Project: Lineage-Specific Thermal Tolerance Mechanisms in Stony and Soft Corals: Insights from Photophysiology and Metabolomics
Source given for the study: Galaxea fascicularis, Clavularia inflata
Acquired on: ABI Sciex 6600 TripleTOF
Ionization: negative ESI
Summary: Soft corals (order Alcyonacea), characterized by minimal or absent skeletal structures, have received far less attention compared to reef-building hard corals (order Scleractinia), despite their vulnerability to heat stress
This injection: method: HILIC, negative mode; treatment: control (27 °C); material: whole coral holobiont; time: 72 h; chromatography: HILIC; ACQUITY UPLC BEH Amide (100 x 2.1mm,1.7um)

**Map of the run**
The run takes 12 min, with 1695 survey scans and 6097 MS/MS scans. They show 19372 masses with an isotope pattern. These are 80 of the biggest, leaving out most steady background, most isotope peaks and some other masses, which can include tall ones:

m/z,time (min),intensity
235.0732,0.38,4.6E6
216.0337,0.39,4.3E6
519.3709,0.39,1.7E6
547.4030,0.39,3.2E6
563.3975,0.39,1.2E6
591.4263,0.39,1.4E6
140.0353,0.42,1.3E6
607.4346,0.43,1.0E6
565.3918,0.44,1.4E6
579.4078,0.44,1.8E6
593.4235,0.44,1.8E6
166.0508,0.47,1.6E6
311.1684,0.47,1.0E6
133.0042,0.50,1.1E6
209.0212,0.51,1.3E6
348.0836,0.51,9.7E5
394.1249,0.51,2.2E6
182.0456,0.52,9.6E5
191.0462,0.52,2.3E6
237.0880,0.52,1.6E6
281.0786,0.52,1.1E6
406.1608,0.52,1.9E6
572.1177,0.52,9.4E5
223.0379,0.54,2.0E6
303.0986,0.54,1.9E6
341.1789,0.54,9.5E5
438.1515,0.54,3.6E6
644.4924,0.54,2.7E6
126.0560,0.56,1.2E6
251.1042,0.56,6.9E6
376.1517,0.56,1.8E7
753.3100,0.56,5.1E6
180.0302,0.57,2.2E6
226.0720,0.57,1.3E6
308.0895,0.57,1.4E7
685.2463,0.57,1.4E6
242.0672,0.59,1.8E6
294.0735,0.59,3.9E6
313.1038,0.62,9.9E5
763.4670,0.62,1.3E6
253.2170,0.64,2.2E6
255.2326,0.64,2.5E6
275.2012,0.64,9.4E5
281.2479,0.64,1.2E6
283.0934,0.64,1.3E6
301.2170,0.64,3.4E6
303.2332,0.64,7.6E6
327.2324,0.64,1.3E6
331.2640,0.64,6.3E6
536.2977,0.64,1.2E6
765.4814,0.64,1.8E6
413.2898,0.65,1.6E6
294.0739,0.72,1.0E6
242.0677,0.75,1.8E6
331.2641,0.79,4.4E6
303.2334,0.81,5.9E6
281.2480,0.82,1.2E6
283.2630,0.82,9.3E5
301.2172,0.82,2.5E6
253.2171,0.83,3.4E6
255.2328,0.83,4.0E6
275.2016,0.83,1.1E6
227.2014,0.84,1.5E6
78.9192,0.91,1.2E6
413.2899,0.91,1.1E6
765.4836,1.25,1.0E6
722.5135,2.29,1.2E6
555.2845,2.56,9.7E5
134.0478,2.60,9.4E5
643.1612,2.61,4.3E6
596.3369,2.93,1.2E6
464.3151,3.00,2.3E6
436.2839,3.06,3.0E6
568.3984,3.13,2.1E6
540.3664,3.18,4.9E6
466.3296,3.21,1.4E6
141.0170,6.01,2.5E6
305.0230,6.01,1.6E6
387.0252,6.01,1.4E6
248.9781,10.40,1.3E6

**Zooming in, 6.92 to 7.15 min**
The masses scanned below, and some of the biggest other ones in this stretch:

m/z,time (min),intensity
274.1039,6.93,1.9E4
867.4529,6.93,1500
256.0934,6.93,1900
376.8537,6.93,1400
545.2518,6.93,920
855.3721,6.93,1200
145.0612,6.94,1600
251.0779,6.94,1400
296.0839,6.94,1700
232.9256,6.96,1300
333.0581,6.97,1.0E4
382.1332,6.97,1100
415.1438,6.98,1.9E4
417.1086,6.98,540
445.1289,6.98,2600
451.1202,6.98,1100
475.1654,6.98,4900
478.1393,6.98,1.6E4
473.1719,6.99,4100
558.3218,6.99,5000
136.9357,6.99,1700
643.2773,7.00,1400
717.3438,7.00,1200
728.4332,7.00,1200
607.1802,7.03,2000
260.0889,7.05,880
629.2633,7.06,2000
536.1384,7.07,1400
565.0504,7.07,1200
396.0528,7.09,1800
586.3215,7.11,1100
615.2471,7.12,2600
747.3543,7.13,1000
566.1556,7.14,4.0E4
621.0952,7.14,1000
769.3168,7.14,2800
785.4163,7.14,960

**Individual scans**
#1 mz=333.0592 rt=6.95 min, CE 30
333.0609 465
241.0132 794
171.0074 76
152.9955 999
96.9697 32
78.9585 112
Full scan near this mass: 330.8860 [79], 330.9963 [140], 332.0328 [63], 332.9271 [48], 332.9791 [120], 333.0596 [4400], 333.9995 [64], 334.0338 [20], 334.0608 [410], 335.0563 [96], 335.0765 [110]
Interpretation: Likely formula C9H19O11P ([M-H]-, ion C9H18O11P-). Likely class: Glycerophospholipids.
Structure candidates for C9H19O11P [M-H]-, most likely first: Glycerylphosphoinositol, O=P(O)(OCC(O)CO)OC1C(O)C(O)C(O)C(O)C1O 0.49 | O=P(O)(OCC(O)CO)OC1OC(CO)C(O)C(O)C1O 0.07 | O=P(O)(OC(CO)CO)OC1C(O)C(O)C(O)C(O)C1O (in silico) 0.03 | none of these 0.41
Peaks: 333.0609 = C9H18O11P- (precursor) | 241.0132 = C6H10O8P- (C3H8O3 lost) | 171.0074 = C3H8O6P- (C6H10O5 lost) | 152.9955 = C3H6O5P- (C6H12O6 lost) | 78.9585 = O3P-

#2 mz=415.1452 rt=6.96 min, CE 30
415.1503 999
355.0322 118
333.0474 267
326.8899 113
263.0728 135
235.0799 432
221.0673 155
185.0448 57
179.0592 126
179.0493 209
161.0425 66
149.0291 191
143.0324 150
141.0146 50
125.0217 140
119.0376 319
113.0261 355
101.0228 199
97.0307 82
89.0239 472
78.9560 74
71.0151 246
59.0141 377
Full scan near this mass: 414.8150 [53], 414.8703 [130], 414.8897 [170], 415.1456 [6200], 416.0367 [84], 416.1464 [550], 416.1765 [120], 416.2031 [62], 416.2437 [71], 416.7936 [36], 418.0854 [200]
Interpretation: Tentative composition C15H27O13-. A better scan would help confirm this.
Peaks: 415.1503 = C15H27O13- (precursor) | 235.0799 = C9H15O7- (C6H12O6 lost) | 221.0673 = C8H13O7- (C7H14O6 lost) | 185.0448 = C8H9O5- | 179.0493 = C13H7O- | 113.0261 = C5H5O3- | 101.0228 = C4H5O3- | 97.0307 = C5H5O2- | 89.0239 = C3H5O3- | 71.0151 = C3H3O2- | 59.0141 = C2H3O2-

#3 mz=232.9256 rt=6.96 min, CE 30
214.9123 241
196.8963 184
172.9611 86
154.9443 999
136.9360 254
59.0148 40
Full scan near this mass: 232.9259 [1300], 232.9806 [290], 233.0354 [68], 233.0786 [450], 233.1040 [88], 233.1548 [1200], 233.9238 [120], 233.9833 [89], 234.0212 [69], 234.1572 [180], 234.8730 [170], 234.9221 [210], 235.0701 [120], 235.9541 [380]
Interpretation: Reads as inorganic or metal-containing ion. The spectrum may be mixed.

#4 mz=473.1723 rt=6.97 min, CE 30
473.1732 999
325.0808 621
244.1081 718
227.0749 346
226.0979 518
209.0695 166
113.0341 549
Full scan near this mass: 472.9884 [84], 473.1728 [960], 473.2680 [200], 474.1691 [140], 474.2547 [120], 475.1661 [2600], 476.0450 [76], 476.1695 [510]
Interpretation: Likely formula C16H26N8O9 ([M-H]-, ion C16H25N8O9-). A better scan would help confirm this.
Structure candidates for C16H26N8O9 [M-H]-, most likely first: NCC(=O)NCC(=O)NC(CC(N)=O)C(=O)NC(CC(N)=O)C(=O)NC(CC(N)=O)C(=O)O 0.07 | NC(=O)CC(N)C(=O)NC(CC(N)=O)C(=O)NC(CC(N)=O)C(=O)NC(CC(N)=O)C(=O)O (in silico) 0.05 | NC(=O)CC(N)C(=O)NCC(=O)NCC(=O)NC(CC(N)=O)C(=O)NC(CC(N)=O)C(=O)O 0.05 | NCC(=O)NCC(=O)NCC(=O)NCC(=O)NCC(=O)NCC(=O)NCC(=O)NCC(=O)O 0.04 | NCC(=O)NCC(=O)NCC(=O)NCC(=O)NC(CC(N)=O)C(=O)NC(CC(N)=O)C(=O)O 0.03 | none of these 0.76
Peaks: 473.1732 = C16H25N8O9- (precursor) | 244.1081 = C13H14N3O2- | 226.0979 = C13H12N3O-

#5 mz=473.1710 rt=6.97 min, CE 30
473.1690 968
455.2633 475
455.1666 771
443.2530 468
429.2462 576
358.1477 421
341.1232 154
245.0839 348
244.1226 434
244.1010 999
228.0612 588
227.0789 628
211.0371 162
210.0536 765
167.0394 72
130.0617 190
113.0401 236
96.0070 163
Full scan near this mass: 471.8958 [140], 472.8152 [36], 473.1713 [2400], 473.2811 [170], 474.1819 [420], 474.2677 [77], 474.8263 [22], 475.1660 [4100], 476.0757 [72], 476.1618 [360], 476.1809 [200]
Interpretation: Likely formula C16H26N8O9 ([M-H]-, ion C16H25N8O9-). A better scan would help confirm this.
Structure candidates for C16H26N8O9 [M-H]-, most likely first: NCC(=O)NCC(=O)NC(CC(N)=O)C(=O)NC(CC(N)=O)C(=O)NC(CC(N)=O)C(=O)O 0.07 | NC(=O)CC(N)C(=O)NC(CC(N)=O)C(=O)NC(CC(N)=O)C(=O)NC(CC(N)=O)C(=O)O (in silico) 0.05 | NC(=O)CC(N)C(=O)NCC(=O)NCC(=O)NC(CC(N)=O)C(=O)NC(CC(N)=O)C(=O)O 0.05 | NCC(=O)NCC(=O)NCC(=O)NCC(=O)NCC(=O)NCC(=O)NCC(=O)NCC(=O)O 0.04 | NCC(=O)NCC(=O)NCC(=O)NCC(=O)NC(CC(N)=O)C(=O)NC(CC(N)=O)C(=O)O 0.03 | none of these 0.76
Peaks: 473.1690 = C16H25N8O9- (precursor) | 455.1666 = C16H23N8O8- (H2O lost) | 358.1477 = C12H20N7O6- (C4H5NO3 lost) | 341.1232 = C12H17N6O6- (C4H8N2O3 lost) | 244.1226 = C12H14N5O- | 130.0617 = C4H8N3O2- | 113.0401 = C9H5-

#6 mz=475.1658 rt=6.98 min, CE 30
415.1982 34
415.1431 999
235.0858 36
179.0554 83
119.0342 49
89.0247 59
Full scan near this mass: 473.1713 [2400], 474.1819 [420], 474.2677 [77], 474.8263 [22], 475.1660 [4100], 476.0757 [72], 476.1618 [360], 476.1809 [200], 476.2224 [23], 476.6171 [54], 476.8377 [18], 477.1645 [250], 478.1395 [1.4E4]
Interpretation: Comes out with scan 2, and the two masses fit one molecule, C15H28O13, as [M-H]- there and [M+CH3COO]- here. So this ion is probably C17H31O15-.
Structure candidates for C15H28O13 [M+CH3COO]-, most likely first: OCC1OC(OCC(O)COC2OC(CO)C(O)C(O)C2O)C(O)C(O)C1O 0.08 | OCC(O)C(O)C1OC(CO)C(OC2OC(CO)C(O)C(O)C2O)C(O)C1O 0.03 | none of these 0.89
Peaks: 415.1431 = C15H27O13- (C2H4O2 lost) | 179.0554 = C6H11O6- | 119.0342 = C4H7O4- | 89.0247 = C3H5O3-

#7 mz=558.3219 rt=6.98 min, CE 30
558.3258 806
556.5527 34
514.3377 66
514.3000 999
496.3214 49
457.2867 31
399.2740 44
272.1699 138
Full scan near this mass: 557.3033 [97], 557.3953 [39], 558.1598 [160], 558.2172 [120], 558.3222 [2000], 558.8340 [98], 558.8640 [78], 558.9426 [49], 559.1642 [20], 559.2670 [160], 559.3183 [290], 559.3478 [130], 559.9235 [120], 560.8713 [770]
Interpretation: Formula candidates: C32H48NO5S-, score 0.14.

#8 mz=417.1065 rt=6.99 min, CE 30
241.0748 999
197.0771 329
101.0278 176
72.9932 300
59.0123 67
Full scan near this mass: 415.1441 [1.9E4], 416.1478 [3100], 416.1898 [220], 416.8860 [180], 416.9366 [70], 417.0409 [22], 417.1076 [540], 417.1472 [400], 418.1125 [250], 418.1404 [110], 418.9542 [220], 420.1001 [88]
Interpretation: Neutral losses: C6H8O6 to 241.0748. Small ions: 72.9932 C2HO3-, 59.0123 C2H3O2-. The spectrum may be mixed.

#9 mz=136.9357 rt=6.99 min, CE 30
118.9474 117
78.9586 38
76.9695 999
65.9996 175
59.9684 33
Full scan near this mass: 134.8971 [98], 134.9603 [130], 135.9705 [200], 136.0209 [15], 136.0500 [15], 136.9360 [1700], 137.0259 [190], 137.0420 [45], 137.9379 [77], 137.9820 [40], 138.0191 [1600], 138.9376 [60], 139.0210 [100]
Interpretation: Likely formula C2H2O3S2 ([M-H]-, ion C2HO3S2-).
Structure candidates for C2H2O3S2 [M-H]-, most likely first: sulfanylcarbonyloxymethanethioic S-acid, O=C(S)OC(=O)S 0.18 | sulfinyl(sulfinylmethoxy)methane, O=S=COC=S=O 0.03 | none of these 0.79
Peaks: 76.9695 = CHO2S- (COS lost)

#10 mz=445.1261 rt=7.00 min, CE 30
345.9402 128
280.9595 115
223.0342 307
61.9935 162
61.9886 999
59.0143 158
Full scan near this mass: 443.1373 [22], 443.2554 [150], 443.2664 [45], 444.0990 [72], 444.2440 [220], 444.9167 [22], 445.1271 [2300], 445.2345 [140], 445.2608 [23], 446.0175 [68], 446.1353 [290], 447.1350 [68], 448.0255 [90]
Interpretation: Formula candidates: C18H25N2O9S-, score 0.09. Small ions: 59.0143 C2H3O2-.

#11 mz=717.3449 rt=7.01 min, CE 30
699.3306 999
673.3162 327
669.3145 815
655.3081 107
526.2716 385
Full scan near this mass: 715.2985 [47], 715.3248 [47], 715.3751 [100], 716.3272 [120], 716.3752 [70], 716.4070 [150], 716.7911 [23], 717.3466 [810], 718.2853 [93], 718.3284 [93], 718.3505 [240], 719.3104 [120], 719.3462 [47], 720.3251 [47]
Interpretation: Formula candidates: C45H49O8-, score 0.31. Neutral losses: H2O to 699.3306.

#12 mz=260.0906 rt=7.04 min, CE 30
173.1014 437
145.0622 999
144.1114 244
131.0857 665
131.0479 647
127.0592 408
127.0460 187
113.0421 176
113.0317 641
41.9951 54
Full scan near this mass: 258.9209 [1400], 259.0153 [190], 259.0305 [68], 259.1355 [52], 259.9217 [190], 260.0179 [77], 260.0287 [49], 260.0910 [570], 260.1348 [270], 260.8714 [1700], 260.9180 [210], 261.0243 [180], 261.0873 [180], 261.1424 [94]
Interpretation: Tentative composition C9H14N3O6-. A better scan would help confirm this. The spectrum may be mixed.

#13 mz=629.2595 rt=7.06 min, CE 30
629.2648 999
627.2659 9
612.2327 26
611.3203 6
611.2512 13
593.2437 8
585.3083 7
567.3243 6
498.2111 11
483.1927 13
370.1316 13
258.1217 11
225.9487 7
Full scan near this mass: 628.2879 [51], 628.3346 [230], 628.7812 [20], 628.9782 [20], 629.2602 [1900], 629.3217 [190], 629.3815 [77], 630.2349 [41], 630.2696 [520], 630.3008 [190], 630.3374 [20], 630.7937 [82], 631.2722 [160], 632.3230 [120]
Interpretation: Formula candidates: C27H41N4O13-, score 0.09. Neutral losses: NH3 to 612.2327, H2O to 611.2512, 2 H2O to 593.2437.

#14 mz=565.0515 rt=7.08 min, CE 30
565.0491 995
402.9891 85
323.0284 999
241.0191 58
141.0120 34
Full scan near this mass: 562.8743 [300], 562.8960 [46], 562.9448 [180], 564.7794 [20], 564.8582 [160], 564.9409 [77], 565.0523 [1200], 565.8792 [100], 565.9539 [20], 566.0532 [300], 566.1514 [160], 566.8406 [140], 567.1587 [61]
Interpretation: Tentatively Uridine diphosphate glucose, O=c1nc(O)ccn1C1OC(COP(=O)(O)OP(=O)(O)OC2OC(CO)C(O)C(O)C2O)C(O)C1O or a related isomer (C15H24N2O17P2, [M-H]-). A better scan would help confirm this.
Structure candidates for C15H24N2O17P2 [M-H]-, most likely first: Uridine diphosphate glucose, O=c1nc(O)ccn1C1OC(COP(=O)(O)OP(=O)(O)OC2OC(CO)C(O)C(O)C2O)C(O)C1O 0.31 | O=c1ccn(C2OC(COP(=O)(O)OP(=O)(O)OC3OC(C(O)CO)C(O)C3O)C(O)C2O)c(=O)[nH]1 0.09 | O=c1ccn(C2OC(COP(=O)(O)OP(=O)(O)OCC3(O)OC(CO)C(O)C3O)C(O)C2O)c(=O)[nH]1 0.03 | none of these 0.57

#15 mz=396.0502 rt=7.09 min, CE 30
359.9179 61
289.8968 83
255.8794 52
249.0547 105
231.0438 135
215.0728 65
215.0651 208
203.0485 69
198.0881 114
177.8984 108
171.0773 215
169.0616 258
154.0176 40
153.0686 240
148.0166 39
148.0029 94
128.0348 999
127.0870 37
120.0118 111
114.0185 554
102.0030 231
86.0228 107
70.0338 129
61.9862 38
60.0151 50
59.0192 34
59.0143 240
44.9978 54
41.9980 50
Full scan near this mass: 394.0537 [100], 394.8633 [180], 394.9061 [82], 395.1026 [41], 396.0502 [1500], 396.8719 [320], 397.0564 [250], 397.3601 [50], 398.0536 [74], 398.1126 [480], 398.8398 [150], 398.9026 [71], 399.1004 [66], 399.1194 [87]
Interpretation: Likely formula C12H19N3O8S2 ([M-H]-, ion C12H18N3O8S2-). Likely class: Carboxylic acids and derivatives.
Structure candidates for C12H19N3O8S2 [M-H]-, most likely first: NC(CCC(=O)NC(CSSCC(NC=O)C(=O)O)C(=O)O)C(=O)O (in silico) 0.16 | none of these 0.84
Peaks: 249.0547 = C8H13N2O5S- (C4H5NO3S lost) | 231.0438 = C8H11N2O4S- (C4H7NO4S lost) | 203.0485 = C7H11N2O3S- (C5H7NO5S lost) | 198.0881 = C8H12N3O3- (C4H6O5S2 lost) | 171.0773 = C7H11N2O3- | 169.0616 = C7H9N2O3- | 154.0176 = C3H8NO4S- | 128.0348 = C5H6NO3- | 120.0118 = C3H6NO2S- | 114.0185 = C4H4NO3- | 102.0030 = C3H4NOS- | 86.0228 = C3H4NO2- | 59.0143 = C2H3O2- | 44.9978 = CHO2- | 41.9980 = CNO-

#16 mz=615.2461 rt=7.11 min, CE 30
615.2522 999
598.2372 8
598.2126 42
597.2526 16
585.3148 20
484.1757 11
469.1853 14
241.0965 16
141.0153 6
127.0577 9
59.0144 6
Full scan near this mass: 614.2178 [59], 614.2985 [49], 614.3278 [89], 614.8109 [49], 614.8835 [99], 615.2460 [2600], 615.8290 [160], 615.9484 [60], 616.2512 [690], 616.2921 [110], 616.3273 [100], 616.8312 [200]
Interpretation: Neutral losses: C6H10O4 to 469.1853. Small ions: 59.0144 C2H3O2-.

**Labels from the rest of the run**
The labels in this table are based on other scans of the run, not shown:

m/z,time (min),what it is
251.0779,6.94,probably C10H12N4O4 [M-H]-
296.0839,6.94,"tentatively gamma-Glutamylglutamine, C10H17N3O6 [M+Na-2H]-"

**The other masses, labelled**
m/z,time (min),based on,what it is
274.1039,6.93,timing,probably [M-H]- of the molecule that gives 296.0839 (tentatively gamma-Glutamylglutamine)
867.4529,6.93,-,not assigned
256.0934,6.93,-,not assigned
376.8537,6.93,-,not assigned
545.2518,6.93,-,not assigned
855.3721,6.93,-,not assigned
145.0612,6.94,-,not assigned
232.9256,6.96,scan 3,probably an inorganic or metal-containing ion
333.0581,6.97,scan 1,probably C9H19O11P [M-H]-
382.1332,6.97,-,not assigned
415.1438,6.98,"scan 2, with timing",probably [M-H]- of the molecule that gives 475.1654 (C15H28O13)
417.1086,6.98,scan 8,not assigned
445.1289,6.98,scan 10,not assigned
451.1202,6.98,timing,probably [M+Cl]- of the molecule that gives 475.1654 (C15H28O13)
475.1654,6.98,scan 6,probably C15H28O13 [M+CH3COO]-
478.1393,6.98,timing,probably [M+NO3]- of the molecule that gives 475.1654 (C15H28O13)
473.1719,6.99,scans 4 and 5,probably C16H26N8O9 [M-H]-
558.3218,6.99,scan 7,not assigned
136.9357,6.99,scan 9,probably C2H2O3S2 [M-H]-
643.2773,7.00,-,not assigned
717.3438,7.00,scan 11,not assigned
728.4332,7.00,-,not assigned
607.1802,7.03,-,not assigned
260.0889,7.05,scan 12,tentatively C9H14N3O6- (the spectrum may be mixed)
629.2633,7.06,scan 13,not assigned
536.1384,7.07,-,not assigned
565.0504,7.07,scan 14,"tentatively Uridine diphosphate glucose or an isomer, C15H24N2O17P2 [M-H]-"
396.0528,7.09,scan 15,probably C12H19N3O8S2 [M-H]-
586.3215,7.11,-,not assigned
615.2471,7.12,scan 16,not assigned
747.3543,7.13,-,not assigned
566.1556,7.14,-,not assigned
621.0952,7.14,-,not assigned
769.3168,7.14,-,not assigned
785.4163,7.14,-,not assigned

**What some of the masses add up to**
- At 6.94 min, 2 masses probably come from one molecule, tentatively gamma-Glutamylglutamine (C10H17N3O6): 296.0839 [M+Na-2H]- and 274.1039 [M-H]-.
- At 6.98 min, 4 masses probably come from one molecule, C15H28O13: 475.1654 [M+CH3COO]-, 415.1438 [M-H]-, 451.1202 [M+Cl]- and 478.1393 [M+NO3]-.